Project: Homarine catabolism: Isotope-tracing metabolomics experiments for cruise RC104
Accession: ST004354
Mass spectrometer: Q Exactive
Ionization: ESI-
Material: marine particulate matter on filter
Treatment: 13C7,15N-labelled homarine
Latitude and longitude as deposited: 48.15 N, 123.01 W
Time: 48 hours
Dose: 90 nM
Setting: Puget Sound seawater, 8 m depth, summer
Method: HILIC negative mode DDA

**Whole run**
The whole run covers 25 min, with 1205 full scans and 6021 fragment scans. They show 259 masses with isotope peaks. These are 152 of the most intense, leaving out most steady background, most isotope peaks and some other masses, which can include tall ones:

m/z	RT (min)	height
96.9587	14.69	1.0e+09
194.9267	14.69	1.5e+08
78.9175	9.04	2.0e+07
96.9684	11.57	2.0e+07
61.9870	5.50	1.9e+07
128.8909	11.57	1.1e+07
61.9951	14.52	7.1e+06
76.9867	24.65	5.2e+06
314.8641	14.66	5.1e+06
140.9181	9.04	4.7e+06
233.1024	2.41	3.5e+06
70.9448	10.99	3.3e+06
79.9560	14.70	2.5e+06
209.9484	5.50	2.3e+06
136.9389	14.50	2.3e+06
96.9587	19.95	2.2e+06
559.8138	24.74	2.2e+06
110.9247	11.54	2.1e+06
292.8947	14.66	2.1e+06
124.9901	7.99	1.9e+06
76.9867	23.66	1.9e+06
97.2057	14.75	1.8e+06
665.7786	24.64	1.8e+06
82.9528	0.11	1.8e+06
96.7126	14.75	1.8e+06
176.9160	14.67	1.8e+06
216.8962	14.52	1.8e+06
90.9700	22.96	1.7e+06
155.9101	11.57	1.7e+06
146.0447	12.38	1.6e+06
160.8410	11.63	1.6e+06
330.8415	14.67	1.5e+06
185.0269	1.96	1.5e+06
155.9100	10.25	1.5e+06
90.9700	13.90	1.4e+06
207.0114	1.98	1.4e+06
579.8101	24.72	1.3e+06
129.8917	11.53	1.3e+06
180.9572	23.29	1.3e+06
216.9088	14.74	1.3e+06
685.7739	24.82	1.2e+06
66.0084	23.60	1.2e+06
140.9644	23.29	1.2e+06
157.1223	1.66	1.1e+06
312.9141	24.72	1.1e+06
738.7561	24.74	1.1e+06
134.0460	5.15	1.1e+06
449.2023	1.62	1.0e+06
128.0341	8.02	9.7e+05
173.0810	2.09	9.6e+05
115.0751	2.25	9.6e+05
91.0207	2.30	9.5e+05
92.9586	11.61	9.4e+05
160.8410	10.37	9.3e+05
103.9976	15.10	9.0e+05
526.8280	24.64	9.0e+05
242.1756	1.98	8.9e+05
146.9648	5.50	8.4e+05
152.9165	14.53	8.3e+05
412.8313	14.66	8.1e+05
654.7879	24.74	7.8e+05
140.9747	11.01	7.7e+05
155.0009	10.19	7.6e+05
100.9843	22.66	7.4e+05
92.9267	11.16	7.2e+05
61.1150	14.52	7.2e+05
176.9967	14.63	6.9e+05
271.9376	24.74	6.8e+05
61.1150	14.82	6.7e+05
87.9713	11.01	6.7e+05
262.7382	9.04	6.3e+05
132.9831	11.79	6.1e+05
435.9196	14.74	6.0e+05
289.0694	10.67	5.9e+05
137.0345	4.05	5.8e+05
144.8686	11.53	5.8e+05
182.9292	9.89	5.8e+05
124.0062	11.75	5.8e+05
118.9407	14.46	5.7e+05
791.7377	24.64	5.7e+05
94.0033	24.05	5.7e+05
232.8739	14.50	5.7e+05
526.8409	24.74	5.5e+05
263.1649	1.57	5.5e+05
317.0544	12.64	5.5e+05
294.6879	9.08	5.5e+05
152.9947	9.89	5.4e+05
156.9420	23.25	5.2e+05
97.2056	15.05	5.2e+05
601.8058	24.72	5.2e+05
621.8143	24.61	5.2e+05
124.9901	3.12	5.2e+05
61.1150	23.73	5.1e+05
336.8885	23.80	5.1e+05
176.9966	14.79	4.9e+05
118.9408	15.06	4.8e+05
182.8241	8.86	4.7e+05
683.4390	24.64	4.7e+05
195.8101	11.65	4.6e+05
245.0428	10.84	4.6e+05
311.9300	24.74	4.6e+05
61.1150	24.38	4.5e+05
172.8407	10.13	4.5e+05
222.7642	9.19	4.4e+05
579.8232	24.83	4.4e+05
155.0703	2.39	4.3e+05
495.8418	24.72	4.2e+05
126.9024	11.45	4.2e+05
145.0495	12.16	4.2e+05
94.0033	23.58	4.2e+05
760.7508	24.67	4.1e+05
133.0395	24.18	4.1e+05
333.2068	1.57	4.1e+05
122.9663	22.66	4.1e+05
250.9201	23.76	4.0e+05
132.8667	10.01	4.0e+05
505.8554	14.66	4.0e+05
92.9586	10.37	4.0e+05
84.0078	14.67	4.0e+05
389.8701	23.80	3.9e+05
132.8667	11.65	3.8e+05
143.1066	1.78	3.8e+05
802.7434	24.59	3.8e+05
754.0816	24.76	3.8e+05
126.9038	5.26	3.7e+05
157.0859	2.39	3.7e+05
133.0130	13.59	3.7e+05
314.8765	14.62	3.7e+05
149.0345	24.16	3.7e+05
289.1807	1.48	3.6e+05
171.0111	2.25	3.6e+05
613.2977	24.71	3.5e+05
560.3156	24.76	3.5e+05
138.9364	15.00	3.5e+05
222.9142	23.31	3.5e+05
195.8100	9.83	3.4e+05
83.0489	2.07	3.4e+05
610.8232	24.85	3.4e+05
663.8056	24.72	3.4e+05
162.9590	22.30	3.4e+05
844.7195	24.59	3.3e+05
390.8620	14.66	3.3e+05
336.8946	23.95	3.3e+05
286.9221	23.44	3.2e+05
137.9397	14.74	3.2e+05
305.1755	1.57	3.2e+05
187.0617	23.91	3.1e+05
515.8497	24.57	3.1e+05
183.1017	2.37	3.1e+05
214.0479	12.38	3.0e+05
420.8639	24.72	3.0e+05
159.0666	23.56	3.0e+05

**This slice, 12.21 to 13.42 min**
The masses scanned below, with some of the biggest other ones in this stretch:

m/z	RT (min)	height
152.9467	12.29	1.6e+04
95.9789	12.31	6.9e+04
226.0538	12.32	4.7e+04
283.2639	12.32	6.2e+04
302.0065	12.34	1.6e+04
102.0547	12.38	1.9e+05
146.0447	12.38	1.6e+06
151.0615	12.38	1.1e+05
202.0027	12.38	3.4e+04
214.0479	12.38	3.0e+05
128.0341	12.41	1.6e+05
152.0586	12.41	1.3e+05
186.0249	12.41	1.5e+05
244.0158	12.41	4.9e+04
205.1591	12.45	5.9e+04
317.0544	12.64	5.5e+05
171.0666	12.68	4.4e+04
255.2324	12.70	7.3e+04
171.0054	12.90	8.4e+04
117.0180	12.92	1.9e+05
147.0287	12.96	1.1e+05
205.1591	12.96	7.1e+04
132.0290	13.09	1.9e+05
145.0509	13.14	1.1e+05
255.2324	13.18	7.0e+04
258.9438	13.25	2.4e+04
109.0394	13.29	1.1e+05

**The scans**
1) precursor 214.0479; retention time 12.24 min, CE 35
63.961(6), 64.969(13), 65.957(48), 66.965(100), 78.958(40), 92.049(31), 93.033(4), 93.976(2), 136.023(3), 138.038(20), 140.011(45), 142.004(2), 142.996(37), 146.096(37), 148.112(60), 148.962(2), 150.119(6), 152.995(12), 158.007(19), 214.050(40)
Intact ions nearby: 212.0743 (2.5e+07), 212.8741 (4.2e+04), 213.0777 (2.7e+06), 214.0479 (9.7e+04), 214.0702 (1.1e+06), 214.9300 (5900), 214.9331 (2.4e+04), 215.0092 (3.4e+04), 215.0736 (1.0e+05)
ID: Ion formula probably C5H13NO6P-. The spectrum may be mixed.

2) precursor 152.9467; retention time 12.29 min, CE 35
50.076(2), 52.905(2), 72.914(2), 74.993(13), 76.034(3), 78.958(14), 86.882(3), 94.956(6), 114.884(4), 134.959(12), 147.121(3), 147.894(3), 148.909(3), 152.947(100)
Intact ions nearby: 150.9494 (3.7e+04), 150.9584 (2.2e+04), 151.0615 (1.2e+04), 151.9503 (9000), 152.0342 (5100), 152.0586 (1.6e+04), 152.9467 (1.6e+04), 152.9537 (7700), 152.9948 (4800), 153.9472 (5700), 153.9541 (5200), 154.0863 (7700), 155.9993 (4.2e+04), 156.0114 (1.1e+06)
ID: Reads as inorganic or metal-containing ion.

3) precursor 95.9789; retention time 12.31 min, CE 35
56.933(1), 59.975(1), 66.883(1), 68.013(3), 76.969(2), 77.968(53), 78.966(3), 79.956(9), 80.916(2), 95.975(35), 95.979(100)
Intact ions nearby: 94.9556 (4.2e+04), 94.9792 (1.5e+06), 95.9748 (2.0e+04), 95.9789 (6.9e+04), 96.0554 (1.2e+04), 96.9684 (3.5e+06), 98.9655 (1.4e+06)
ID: Reads as inorganic or metal-containing ion.

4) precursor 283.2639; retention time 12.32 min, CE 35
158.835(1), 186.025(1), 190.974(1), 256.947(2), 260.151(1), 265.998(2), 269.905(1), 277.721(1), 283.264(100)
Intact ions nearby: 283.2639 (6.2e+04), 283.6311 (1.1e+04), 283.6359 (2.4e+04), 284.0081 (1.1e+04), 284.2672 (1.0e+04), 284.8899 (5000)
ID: Ion formula probably C18H35O2-.

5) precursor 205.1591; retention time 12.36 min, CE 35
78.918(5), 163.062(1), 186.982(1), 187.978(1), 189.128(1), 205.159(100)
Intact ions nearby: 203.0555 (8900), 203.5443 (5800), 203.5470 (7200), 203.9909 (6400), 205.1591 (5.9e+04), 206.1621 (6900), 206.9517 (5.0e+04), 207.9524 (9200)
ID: Ion formula probably C14H21O-. A better scan would help confirm this.

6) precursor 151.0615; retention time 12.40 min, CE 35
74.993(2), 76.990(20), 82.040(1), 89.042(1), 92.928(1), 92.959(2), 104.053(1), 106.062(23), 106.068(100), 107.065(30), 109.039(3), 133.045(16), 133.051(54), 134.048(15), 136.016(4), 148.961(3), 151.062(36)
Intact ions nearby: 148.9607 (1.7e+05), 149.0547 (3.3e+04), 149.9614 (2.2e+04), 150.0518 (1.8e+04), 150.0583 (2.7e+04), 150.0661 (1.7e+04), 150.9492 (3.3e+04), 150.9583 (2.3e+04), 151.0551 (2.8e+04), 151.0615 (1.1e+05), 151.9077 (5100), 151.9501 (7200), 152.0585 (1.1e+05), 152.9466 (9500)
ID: Losses from the precursor: H2O to 133.051. By mass alone: 133.051 C5H9O4-.

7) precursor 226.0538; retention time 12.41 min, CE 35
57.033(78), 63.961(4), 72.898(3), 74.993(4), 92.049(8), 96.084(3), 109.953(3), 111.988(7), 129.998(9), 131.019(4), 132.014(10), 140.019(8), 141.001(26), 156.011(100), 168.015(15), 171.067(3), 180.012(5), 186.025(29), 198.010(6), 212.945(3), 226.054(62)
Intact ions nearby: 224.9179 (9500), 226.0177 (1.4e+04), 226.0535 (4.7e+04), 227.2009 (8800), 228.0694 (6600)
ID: The ion is C10H12NO3S-.

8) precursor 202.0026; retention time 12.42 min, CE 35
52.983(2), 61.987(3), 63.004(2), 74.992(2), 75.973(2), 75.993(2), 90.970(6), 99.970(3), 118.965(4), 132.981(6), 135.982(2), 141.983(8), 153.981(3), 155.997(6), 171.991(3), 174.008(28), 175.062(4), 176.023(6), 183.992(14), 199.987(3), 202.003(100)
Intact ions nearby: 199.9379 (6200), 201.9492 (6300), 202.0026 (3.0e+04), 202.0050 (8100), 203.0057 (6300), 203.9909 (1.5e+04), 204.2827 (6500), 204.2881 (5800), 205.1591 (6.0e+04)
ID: Reads as inorganic or metal-containing ion. A better scan would help confirm this.

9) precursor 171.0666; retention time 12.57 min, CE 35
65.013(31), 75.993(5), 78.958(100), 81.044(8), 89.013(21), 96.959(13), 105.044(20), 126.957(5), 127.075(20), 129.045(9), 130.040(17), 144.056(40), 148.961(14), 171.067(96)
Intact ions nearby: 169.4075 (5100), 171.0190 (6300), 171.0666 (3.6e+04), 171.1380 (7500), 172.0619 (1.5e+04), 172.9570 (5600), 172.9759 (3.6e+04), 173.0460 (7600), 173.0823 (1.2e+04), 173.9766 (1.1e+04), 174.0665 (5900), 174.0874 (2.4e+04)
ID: Ion formula probably C9H7N4-. The call may need more than this one scan.

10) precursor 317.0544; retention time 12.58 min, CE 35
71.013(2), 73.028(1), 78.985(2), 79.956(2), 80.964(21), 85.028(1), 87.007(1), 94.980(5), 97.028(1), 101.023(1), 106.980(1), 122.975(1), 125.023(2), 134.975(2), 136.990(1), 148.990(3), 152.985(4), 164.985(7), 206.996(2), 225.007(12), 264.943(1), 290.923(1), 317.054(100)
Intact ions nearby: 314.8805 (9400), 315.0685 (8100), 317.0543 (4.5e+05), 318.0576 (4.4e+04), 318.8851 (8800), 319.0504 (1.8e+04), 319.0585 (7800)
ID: The ion is C9H17O10S-. A better scan would help confirm this.

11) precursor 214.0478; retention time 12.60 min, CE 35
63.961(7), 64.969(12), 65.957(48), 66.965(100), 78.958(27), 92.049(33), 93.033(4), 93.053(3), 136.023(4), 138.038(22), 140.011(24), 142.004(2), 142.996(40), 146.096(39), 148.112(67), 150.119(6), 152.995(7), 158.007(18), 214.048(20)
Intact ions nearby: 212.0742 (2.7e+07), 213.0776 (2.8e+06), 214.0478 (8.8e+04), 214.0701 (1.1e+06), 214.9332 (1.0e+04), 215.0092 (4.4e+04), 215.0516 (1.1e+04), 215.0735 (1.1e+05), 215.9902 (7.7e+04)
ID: Ion formula probably C5H13NO6P-. The spectrum may be mixed.

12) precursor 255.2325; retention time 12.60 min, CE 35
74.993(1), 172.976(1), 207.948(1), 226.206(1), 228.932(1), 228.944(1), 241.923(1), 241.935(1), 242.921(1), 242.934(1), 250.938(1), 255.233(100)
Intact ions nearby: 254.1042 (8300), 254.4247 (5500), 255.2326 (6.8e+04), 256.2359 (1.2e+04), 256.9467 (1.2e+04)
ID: The ion is C16H31O2-.

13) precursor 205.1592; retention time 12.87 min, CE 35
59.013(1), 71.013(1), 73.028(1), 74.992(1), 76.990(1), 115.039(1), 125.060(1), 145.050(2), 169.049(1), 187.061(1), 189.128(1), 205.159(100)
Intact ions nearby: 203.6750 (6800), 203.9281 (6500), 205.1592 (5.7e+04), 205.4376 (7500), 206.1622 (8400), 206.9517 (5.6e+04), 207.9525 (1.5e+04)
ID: Ion formula probably C14H21O-. A better scan would help confirm this.

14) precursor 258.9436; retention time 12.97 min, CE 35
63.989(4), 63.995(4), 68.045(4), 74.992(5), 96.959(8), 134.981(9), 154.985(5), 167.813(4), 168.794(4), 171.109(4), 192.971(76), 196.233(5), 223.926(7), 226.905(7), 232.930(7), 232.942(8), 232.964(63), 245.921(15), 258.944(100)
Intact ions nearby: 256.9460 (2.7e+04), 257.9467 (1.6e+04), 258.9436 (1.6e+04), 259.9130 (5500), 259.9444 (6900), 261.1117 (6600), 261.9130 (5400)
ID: Reads as inorganic or metal-containing ion.

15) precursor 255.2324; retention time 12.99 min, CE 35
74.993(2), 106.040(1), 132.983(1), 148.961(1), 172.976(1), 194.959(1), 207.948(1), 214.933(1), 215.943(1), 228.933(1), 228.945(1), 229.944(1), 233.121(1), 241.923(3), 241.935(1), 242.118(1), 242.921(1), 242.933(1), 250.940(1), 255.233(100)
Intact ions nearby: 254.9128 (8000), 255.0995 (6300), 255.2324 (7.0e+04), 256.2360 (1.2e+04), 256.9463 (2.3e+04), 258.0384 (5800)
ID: The ion is C16H31O2-.

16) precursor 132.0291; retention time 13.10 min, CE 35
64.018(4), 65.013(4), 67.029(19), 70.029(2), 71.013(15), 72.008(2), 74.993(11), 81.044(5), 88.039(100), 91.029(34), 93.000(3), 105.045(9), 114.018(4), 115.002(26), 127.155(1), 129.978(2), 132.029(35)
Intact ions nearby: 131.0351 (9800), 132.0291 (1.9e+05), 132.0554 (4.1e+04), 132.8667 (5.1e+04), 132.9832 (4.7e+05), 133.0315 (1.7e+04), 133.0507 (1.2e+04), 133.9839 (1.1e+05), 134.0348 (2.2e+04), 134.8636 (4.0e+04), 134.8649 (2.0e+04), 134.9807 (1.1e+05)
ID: Losses from the precursor: NH3 to 115.002, CO2 to 88.039.

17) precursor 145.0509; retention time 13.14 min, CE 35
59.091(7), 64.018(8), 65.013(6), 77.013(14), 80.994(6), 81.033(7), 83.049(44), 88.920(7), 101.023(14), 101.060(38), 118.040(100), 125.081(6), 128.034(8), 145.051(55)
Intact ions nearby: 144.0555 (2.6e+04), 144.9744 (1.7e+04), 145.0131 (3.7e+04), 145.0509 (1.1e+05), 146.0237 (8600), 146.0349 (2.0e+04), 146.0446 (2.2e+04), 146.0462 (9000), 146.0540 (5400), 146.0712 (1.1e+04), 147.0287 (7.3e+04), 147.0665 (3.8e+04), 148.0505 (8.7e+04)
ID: Ion formula probably C6H9O4-. The call may need more than this one scan.

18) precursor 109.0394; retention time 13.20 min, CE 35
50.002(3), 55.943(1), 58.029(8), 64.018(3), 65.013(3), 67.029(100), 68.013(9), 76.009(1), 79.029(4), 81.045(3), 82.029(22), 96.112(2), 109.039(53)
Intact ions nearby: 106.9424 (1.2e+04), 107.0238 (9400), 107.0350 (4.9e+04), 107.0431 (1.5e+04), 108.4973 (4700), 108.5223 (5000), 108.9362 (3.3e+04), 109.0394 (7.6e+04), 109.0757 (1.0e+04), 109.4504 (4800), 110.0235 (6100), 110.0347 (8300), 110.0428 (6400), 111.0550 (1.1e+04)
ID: Losses from the precursor: HCN to 82.029, C2H2O to 67.029.

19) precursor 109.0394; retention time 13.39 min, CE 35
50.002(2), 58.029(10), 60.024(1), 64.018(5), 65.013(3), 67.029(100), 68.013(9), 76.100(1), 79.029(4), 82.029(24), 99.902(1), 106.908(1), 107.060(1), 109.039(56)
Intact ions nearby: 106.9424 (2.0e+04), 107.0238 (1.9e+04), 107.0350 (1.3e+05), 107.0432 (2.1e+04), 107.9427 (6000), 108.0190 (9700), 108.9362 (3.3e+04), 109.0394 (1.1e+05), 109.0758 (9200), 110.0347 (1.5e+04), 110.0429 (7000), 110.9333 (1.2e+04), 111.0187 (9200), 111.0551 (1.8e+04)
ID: Losses from the precursor: HCN to 82.029, C2H2O to 67.029.

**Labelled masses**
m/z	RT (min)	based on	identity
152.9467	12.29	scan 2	probably an inorganic or metal-containing ion
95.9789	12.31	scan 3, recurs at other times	probably an inorganic or metal-containing ion (perhaps background, or a peak's tail)
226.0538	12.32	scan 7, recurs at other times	probably C10H12NO3S- (perhaps background, or a peak's tail)
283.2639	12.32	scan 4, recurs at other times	tentatively C18H35O2- (perhaps background, or a peak's tail)
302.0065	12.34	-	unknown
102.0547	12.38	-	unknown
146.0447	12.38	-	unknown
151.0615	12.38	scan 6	unknown
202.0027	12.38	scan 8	probably an inorganic or metal-containing ion
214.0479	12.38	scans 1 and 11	tentatively C5H13NO6P- (the spectrum may be mixed)
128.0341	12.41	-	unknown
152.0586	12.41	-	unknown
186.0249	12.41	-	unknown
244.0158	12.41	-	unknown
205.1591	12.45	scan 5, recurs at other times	tentatively C14H21O- (perhaps background, or a peak's tail)
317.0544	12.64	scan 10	probably C9H17O10S-
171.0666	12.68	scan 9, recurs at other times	tentatively C9H7N4- (perhaps background, or a peak's tail)
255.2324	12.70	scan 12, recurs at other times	probably C16H31O2- (perhaps background, or a peak's tail)
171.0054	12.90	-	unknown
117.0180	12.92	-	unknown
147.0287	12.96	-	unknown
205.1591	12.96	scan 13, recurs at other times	tentatively C14H21O- (perhaps background, or a peak's tail)
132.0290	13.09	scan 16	unknown
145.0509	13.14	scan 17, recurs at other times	tentatively C6H9O4- (perhaps background, or a peak's tail)
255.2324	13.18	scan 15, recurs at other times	probably C16H31O2- (perhaps background, or a peak's tail)
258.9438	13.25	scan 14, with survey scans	probably an isotope peak of 256.9462
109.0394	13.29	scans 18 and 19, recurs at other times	unknown (perhaps background, or a peak's tail)